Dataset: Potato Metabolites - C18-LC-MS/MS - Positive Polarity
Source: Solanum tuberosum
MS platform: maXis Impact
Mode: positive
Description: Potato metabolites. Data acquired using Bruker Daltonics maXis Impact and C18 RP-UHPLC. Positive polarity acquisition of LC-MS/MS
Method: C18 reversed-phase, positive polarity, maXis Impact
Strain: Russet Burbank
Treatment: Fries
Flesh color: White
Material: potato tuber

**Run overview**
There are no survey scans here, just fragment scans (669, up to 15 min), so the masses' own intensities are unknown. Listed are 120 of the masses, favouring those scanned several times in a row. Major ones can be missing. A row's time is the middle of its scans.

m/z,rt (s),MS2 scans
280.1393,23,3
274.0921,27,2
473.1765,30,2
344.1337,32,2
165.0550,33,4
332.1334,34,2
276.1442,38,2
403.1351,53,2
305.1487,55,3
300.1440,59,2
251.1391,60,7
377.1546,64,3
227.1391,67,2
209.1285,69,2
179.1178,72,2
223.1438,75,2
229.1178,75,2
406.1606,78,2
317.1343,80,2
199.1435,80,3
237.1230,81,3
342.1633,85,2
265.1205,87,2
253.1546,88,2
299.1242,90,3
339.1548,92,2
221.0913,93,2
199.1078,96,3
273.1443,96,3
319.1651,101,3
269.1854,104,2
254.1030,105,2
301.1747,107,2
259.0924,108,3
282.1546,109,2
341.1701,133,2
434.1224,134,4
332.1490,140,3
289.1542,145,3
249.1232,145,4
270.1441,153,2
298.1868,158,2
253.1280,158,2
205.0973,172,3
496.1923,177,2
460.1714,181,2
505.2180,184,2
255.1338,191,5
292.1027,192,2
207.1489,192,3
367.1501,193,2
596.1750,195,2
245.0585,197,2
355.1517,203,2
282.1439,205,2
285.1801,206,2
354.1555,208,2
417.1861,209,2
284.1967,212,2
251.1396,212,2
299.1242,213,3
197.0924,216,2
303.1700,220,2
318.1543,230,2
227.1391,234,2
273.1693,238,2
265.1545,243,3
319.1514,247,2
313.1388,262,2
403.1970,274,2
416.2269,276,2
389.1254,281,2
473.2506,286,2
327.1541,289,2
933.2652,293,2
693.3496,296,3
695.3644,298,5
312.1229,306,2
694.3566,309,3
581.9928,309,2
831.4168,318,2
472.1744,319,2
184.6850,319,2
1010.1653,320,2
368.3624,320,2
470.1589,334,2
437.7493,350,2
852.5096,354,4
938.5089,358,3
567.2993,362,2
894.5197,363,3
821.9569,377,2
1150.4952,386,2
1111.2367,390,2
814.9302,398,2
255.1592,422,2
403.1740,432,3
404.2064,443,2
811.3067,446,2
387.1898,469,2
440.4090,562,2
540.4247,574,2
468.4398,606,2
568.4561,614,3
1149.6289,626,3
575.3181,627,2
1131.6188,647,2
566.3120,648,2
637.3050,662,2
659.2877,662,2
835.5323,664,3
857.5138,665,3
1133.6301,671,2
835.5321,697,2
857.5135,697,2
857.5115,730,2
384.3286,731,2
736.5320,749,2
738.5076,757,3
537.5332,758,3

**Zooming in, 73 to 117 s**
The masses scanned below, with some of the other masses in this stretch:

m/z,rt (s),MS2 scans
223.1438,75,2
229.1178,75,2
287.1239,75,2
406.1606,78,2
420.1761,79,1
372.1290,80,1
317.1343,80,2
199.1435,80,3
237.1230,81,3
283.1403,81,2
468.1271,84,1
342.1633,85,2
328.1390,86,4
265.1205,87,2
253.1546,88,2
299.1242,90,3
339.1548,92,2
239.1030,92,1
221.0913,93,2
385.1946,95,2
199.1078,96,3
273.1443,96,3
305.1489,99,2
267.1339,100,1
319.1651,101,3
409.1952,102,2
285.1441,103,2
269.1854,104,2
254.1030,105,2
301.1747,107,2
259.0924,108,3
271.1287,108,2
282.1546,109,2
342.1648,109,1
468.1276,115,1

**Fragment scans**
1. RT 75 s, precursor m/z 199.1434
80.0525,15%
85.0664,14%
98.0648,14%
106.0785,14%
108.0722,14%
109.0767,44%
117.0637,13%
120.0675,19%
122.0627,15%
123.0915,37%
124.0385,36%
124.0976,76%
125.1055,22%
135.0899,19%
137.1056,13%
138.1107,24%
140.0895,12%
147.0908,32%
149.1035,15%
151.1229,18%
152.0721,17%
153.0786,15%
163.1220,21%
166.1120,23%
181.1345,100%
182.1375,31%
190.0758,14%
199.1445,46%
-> The ion is C10H19N2O2+. A better scan would help confirm this. Much of the strong signal is not assigned to this ion.

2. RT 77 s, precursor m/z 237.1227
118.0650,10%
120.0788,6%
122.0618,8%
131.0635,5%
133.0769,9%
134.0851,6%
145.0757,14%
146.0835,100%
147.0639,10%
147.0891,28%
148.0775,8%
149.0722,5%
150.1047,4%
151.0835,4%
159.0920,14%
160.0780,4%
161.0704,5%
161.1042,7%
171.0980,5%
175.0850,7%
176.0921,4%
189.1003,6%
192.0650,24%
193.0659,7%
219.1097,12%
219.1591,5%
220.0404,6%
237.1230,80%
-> Ion formula probably C12H17N2O3+.
Peak assignments: 237.1230: C12H17N2O3+ (precursor); 192.0650: C10H10NO3+; 189.1003: C11H13N2O+; 175.0850: C10H11N2O+; 161.0704: C9H9N2O+; 159.0920: C10H11N2+; 146.0835: C9H10N2+•; 145.0757: C9H9N2+; 133.0769: C8H9N2+; 118.0650: C8H8N+

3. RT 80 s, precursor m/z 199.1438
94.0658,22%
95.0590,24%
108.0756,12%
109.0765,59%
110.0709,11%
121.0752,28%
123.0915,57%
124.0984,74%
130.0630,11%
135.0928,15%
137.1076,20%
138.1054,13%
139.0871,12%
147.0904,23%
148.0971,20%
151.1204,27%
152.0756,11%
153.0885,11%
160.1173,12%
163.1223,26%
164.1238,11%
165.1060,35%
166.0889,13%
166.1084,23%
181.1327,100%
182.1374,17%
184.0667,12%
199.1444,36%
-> The ion is C10H19N2O2+.
Peak assignments: 199.1444: C10H19N2O2+ (precursor); 181.1327: C10H17N2O+; 166.1084: C9H14N2O+•; 163.1223: C10H15N2+; 147.0904: C9H11N2+; 139.0871: C7H11N2O+; 137.1076: C8H13N2+; 123.0915: C7H11N2+; 121.0752: C7H9N2+; 109.0765: C6H9N2+; 95.0590: C5H7N2+; 94.0658: C6H8N+

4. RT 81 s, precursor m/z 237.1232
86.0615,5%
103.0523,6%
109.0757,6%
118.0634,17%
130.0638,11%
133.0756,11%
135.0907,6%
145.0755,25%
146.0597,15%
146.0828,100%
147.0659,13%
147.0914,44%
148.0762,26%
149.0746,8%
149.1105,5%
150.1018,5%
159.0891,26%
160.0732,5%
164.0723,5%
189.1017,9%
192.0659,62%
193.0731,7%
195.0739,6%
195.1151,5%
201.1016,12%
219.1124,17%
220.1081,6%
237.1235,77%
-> Likely formula C12H16N2O3 ([M+H]+, ion C12H17N2O3+). A better scan would help confirm this.
Peak assignments: 237.1235: C12H17N2O3+ (precursor); 219.1124: C12H15N2O2+; 201.1016: C12H13N2O+; 192.0659: C10H10NO3+; 189.1017: C11H13N2O+; 148.0762: C9H10NO+; 147.0914: C9H11N2+; 146.0828: C9H10N2+•; 146.0597: C9H8NO+; 145.0755: C9H9N2+; 135.0907: C8H11N2+; 133.0756: C8H9N2+; 130.0638: C9H8N+; 109.0757: C6H9N2+

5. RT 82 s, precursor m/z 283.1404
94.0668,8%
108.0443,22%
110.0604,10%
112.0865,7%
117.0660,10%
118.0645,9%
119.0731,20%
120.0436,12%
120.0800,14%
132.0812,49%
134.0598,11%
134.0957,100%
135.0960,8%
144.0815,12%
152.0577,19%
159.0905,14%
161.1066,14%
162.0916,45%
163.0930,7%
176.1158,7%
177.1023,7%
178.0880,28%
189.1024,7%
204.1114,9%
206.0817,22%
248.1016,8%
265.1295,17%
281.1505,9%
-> Likely formula C12H18N4O4 ([M+H]+, ion C12H19N4O4+). Class: Carboxylic acids and derivatives.
Peak assignments: 265.1295: C12H17N4O3+; 248.1016: C12H14N3O3+; 206.0817: C11H12NO3+; 204.1114: C11H14N3O+; 189.1024: C11H13N2O+; 177.1023: C10H13N2O+; 162.0916: C10H12NO+; 161.1066: C10H13N2+; 159.0905: C10H11N2+; 152.0577: C7H8N2O2+•; 144.0815: C10H10N+; 134.0957: C9H12N+; 134.0598: C8H8NO+; 132.0812: C9H10N+; 120.0800: C8H10N+; 120.0436: C7H6NO+; 119.0731: C8H9N+•; 118.0645: C8H8N+; 117.0660: C4H9N2O2+; 112.0865: C5H10N3+; 110.0604: C6H8NO+; 108.0443: C6H6NO+

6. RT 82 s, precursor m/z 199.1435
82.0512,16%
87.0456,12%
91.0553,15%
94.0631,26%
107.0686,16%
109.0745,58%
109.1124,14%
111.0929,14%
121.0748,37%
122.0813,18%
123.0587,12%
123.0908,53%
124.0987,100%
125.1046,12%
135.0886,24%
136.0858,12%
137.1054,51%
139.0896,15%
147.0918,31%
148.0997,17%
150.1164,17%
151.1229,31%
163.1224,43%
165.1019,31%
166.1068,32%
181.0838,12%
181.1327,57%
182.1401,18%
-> The ion is C10H19N2O2+.
Peak assignments: 181.1327: C10H17N2O+; 165.1019: C9H13N2O+; 163.1224: C10H15N2+; 151.1229: C9H15N2+; 148.0997: C9H12N2+•; 147.0918: C9H11N2+; 123.0908: C7H11N2+; 121.0748: C7H9N2+; 109.0745: C6H9N2+

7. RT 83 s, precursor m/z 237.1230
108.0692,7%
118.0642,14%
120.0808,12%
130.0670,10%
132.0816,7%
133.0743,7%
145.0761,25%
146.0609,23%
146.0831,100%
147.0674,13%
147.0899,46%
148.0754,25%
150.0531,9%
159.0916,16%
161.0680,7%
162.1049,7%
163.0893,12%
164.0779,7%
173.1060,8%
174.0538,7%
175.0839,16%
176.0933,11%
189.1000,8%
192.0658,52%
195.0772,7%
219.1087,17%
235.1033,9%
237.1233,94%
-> Likely formula C12H16N2O3 ([M+H]+, ion C12H17N2O3+).
Peak assignments: 237.1233: C12H17N2O3+ (precursor); 195.0772: C9H11N2O3+; 192.0658: C10H10NO3+; 176.0933: C10H12N2O+•; 174.0538: C10H8NO2+; 173.1060: C11H13N2+; 159.0916: C10H11N2+; 148.0754: C9H10NO+; 147.0674: C9H9NO+•; 146.0831: C9H10N2+•; 146.0609: C9H8NO+; 145.0761: C9H9N2+; 132.0816: C9H10N+; 120.0808: C8H10N+; 118.0642: C8H8N+

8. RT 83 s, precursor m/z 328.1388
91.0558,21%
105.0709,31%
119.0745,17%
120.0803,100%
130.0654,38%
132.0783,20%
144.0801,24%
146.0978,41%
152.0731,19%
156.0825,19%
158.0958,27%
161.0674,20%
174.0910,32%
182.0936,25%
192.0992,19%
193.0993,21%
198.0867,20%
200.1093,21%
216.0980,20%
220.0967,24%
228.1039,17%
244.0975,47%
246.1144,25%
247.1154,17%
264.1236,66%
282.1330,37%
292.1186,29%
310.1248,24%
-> C15H21NO7, [M+H]+: O=CC(NC(Cc1ccccc1)C(=O)O)C(O)C(O)C(O)CO or an isomer (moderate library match).
Peak assignments: 292.1186: C15H18NO5+; 282.1330: C14H20NO5+; 264.1236: C14H18NO4+; 244.0975: C14H14NO3+; 220.0967: C12H14NO3+; 198.0867: C10H14O4+•; 182.0936: C10H14O3+•; 174.0910: C11H12NO+; 158.0958: C11H12N+; 144.0801: C10H10N+; 130.0654: C9H8N+; 120.0803: C8H10N+

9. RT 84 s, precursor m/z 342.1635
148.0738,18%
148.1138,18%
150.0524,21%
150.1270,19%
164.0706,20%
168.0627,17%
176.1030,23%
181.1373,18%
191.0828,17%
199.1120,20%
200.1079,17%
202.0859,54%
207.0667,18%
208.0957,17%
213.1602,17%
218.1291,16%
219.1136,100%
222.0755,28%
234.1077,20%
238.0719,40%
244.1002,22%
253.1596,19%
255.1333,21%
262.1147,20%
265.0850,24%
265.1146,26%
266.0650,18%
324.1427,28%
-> Fragments with one fitting formula: 150.1270 C10H16N+. No formula scored well. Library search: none.

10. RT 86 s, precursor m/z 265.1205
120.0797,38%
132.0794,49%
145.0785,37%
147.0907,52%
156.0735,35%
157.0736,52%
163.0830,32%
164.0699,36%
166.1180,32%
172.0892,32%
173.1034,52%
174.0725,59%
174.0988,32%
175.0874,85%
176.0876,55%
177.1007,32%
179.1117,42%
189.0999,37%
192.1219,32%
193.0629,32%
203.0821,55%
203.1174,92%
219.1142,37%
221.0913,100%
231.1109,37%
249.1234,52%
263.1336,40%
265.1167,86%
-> Ion formula probably C13H17N2O4+. A better scan would help confirm this.
Peak assignments: 265.1167: C13H17N2O4+ (precursor); 221.0913: C11H13N2O3+; 203.1174: C12H15N2O+; 203.0821: C11H11N2O2+; 177.1007: C10H13N2O+; 175.0874: C10H11N2O+; 164.0699: C9H10NO2+; 147.0907: C9H11N2+; 132.0794: C9H10N+; 120.0797: C8H10N+

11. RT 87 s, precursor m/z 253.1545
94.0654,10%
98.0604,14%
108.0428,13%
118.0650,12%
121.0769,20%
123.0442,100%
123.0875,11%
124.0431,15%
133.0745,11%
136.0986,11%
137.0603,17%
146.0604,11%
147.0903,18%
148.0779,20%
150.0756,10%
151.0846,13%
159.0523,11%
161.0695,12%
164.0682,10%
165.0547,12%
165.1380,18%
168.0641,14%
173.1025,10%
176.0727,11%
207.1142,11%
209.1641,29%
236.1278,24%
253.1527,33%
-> Likely formula C13H20N2O3 ([M+H]+, ion C13H21N2O3+).
Ranked candidates for C13H20N2O3 [M+H]+: N-(4-aminobutyl)-3-(3,4-dihydroxyphenyl)propanimidic acid, NCCCCNC(=O)CCc1ccc(O)c(O)c1 (0.14); something else (0.86)
Peak assignments: 253.1527: C13H21N2O3+ (precursor); 236.1278: C13H18NO3+; 209.1641: C12H21N2O+; 168.0641: C8H10NO3+; 165.1380: C10H17N2+; 165.0547: C9H9O3+; 147.0903: C9H11N2+; 137.0603: C8H9O2+; 136.0986: C8H12N2+•; 133.0745: C8H9N2+; 123.0442: C7H7O2+; 121.0769: C7H9N2+; 118.0650: C8H8N+; 98.0604: C5H8NO+; 94.0654: C6H8N+

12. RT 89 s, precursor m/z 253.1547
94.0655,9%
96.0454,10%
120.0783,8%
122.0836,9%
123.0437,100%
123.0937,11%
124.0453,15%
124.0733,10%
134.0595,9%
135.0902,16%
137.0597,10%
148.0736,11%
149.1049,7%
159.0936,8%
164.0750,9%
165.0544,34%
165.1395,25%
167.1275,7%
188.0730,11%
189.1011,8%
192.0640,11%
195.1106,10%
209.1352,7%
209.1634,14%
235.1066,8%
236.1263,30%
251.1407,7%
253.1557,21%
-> Likely formula C13H20N2O3 ([M+H]+, ion C13H21N2O3+).
Ranked candidates for C13H20N2O3 [M+H]+: N-(4-aminobutyl)-3-(3,4-dihydroxyphenyl)propanimidic acid, NCCCCNC(=O)CCc1ccc(O)c(O)c1 (0.31); something else (0.69)
Peak assignments: 253.1557: C13H21N2O3+ (precursor); 236.1263: C13H18NO3+; 209.1634: C12H21N2O+; 189.1011: C11H13N2O+; 165.0544: C9H9O3+; 137.0597: C8H9O2+; 135.0902: C8H11N2+; 134.0595: C8H8NO+; 123.0437: C7H7O2+; 96.0454: C5H6NO+; 94.0655: C6H8N+

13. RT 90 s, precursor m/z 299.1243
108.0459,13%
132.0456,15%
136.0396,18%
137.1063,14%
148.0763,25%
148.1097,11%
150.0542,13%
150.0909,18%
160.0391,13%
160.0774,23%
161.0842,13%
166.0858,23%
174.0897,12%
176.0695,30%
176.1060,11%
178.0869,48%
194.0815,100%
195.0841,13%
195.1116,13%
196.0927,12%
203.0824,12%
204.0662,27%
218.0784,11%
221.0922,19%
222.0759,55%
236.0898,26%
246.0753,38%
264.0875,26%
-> Ion formula probably C13H19N2O6+.
Peak assignments: 264.0875: C13H14NO5+; 246.0753: C13H12NO4+; 236.0898: C12H14NO4+; 222.0759: C11H12NO4+; 221.0922: C11H13N2O3+; 204.0662: C11H10NO3+; 203.0824: C11H11N2O2+; 195.1116: C10H15N2O2+; 194.0815: C10H12NO3+; 178.0869: C10H12NO2+; 176.1060: C11H14NO+; 176.0695: C10H10NO2+; 174.0897: C11H12NO+; 166.0858: C9H12NO2+; 161.0842: C10H11NO+•; 160.0391: C9H6NO2+; 150.0909: C9H12NO+; 150.0542: C8H8NO2+; 148.0763: C9H10NO+; 137.1063: C8H13N2+; 136.0396: C7H6NO2+

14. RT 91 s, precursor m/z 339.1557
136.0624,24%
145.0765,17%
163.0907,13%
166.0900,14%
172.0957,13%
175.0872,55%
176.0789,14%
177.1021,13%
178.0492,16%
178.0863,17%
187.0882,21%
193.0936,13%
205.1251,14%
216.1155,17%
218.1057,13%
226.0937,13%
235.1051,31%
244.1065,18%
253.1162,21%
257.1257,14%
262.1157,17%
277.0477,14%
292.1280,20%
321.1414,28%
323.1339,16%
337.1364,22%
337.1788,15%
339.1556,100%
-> Likely formula C16H22N2O6 ([M+H]+, ion C16H23N2O6+). A better scan would help confirm this.
Peak assignments: 339.1556: C16H23N2O6+ (precursor); 323.1339: C16H21NO6+•; 321.1414: C16H21N2O5+; 257.1257: C12H19NO5+•; 253.1162: C12H17N2O4+; 244.1065: C10H16N2O5+•; 226.0937: C10H14N2O4+•; 218.1057: C12H14N2O2+•; 216.1155: C14H16O2+•; 178.0863: C10H12NO2+; 178.0492: C9H8NO3+; 177.1021: C10H13N2O+; 175.0872: C10H11N2O+; 172.0957: C8H14NO3+; 145.0765: C9H9N2+; 136.0624: C7H8N2O+•

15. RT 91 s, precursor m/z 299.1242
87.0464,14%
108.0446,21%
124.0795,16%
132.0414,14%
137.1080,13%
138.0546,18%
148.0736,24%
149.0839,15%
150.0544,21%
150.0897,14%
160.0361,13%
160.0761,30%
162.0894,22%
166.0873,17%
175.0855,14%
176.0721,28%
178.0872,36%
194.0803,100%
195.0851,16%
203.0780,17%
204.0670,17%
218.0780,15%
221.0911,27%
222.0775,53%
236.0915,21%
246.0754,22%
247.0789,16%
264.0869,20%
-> Ion formula probably C13H19N2O6+.
Peak assignments: 264.0869: C13H14NO5+; 246.0754: C13H12NO4+; 236.0915: C12H14NO4+; 221.0911: C11H13N2O3+; 194.0803: C10H12NO3+; 178.0872: C10H12NO2+; 175.0855: C10H11N2O+; 160.0761: C10H10NO+; 150.0544: C8H8NO2+; 149.0839: C9H11NO+•; 138.0546: C7H8NO2+; 137.1080: C8H13N2+; 108.0446: C6H6NO+

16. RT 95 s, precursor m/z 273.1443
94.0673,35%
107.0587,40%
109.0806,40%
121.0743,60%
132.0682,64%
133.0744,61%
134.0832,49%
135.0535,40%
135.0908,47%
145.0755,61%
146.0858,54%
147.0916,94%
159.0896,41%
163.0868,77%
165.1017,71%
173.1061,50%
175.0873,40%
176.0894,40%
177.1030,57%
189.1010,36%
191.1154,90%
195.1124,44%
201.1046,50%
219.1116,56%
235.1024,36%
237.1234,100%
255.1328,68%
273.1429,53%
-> Likely formula C12H20N2O5 ([M+H]+, ion C12H21N2O5+). Class: Diazines.
Ranked candidates for C12H20N2O5 [M+H]+: 4-[5-(3,4-dihydroxybutyl)pyrazin-2-yl]butane-1,2,3-triol, OCC(O)CCc1cnc(CC(O)C(O)CO)cn1 (0.18); something else (0.82)
Peak assignments: 273.1429: C12H21N2O5+ (precursor); 255.1328: C12H19N2O4+; 237.1234: C12H17N2O3+; 219.1116: C12H15N2O2+; 195.1124: C10H15N2O2+; 189.1010: C11H13N2O+; 177.1030: C10H13N2O+; 175.0873: C10H11N2O+; 173.1061: C11H13N2+; 165.1017: C9H13N2O+; 163.0868: C9H11N2O+; 147.0916: C9H11N2+; 145.0755: C9H9N2+; 135.0908: C8H11N2+; 134.0832: C8H10N2+•; 132.0682: C8H8N2+•

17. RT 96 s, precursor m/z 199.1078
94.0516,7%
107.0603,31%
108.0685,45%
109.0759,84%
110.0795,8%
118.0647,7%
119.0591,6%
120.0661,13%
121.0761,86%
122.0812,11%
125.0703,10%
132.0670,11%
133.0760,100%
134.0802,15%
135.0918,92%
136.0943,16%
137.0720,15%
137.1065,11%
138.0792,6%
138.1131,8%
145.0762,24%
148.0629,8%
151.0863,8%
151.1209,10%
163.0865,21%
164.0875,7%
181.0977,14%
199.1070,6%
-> The ion is C9H15N2O3+. Class: Diazines.
Peak assignments: 199.1070: C9H15N2O3+ (precursor); 181.0977: C9H13N2O2+; 163.0865: C9H11N2O+; 151.0863: C8H11N2O+; 145.0762: C9H9N2+; 137.1065: C8H13N2+; 135.0918: C8H11N2+; 133.0760: C8H9N2+; 132.0670: C8H8N2+•; 125.0703: C6H9N2O+; 121.0761: C7H9N2+; 120.0661: C4H10NO3+; 119.0591: C7H7N2+; 118.0647: C8H8N+; 109.0759: C6H9N2+; 108.0685: C6H8N2+•; 107.0603: C6H7N2+

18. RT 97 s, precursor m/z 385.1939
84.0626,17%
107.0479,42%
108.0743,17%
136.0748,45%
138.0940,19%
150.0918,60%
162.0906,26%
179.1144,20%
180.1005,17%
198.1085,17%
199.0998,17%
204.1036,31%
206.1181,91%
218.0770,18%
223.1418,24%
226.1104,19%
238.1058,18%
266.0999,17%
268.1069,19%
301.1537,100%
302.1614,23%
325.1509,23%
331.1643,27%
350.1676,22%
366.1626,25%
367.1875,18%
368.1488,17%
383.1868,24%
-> Mass differences fit C6H10O5 to 223.1418. Fragments with one fitting formula: 150.0918 C9H12NO+. No formula scored well. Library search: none.

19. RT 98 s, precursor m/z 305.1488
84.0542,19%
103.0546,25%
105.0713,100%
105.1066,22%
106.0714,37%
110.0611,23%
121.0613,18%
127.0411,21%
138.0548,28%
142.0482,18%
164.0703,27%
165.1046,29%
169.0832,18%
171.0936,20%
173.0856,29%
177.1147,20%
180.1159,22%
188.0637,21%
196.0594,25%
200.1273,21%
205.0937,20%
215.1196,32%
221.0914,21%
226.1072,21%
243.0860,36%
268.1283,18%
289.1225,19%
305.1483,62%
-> Fragments with one fitting formula: 103.0546 C8H7+, 84.0542 C3H6N3+. No formula scored well. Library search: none.

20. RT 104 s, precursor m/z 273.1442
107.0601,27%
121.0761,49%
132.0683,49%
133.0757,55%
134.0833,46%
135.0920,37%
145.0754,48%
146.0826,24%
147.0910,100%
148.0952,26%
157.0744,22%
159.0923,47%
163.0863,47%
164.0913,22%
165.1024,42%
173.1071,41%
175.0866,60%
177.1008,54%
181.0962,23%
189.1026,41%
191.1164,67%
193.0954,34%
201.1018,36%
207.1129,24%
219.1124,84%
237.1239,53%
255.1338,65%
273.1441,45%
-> Likely formula C12H20N2O5 ([M+H]+, ion C12H21N2O5+).
Ranked candidates for C12H20N2O5 [M+H]+: 4-[5-(3,4-dihydroxybutyl)pyrazin-2-yl]butane-1,2,3-triol, OCC(O)CCc1cnc(CC(O)C(O)CO)cn1 (0.18); something else (0.82)
Peak assignments: 273.1441: C12H21N2O5+ (precursor); 255.1338: C12H19N2O4+; 237.1239: C12H17N2O3+; 219.1124: C12H15N2O2+; 207.1129: C11H15N2O2+; 201.1018: C12H13N2O+; 193.0954: C10H13N2O2+; 191.1164: C11H15N2O+; 189.1026: C11H13N2O+; 181.0962: C9H13N2O2+; 177.1008: C10H13N2O+; 175.0866: C10H11N2O+; 173.1071: C11H13N2+; 165.1024: C9H13N2O+; 163.0863: C9H11N2O+; 159.0923: C10H11N2+; 157.0744: C10H9N2+; 147.0910: C9H11N2+; 146.0826: C9H10N2+•; 145.0754: C9H9N2+; 135.0920: C8H11N2+; 134.0833: C8H10N2+•; 133.0757: C8H9N2+; 132.0683: C8H8N2+•; 121.0761: C7H9N2+; 107.0601: C6H7N2+

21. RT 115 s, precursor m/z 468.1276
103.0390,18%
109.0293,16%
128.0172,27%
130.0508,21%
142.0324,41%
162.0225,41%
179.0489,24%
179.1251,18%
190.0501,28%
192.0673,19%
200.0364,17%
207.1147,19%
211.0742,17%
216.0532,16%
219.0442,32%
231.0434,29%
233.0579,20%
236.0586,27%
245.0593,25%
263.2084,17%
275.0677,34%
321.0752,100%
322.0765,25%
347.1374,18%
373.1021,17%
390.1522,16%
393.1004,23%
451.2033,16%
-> Fragments with one fitting formula: 109.0293 C6H5O2+, 103.0390 C4H7O3+. No formula scored well. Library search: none.

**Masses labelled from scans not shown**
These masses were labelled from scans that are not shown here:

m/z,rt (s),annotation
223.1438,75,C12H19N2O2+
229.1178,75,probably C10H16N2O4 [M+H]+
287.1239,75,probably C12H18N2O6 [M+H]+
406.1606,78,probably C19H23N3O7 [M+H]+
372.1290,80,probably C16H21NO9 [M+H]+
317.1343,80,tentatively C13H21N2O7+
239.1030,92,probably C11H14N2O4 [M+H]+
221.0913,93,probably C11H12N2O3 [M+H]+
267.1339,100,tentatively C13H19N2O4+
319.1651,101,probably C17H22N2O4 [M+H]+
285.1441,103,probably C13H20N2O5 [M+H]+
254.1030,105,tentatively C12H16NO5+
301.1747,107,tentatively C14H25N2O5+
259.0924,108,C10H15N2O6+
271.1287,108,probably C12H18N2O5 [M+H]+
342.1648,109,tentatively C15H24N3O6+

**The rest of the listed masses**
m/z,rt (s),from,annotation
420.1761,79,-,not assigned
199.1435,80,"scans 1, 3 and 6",probably C10H19N2O2+ (the spectrum may be mixed)
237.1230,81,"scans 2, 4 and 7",probably C12H16N2O3 [M+H]+
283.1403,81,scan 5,probably C12H18N4O4 [M+H]+
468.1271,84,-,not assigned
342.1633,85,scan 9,not assigned
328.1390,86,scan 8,"tentatively O=CC(NC(Cc1ccccc1)C(=O)O)C(O)C(O)C(O)CO or an isomer, C15H21NO7 [M+H]+"
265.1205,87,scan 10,tentatively C13H17N2O4+
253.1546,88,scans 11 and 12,probably C13H20N2O3 [M+H]+
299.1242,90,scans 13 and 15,tentatively C13H19N2O6+
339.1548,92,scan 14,probably C16H22N2O6 [M+H]+
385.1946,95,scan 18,not assigned
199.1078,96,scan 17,C9H15N2O3+
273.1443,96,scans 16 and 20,probably C12H20N2O5 [M+H]+
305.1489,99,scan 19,not assigned
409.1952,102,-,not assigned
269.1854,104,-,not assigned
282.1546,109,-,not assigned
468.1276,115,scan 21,not assigned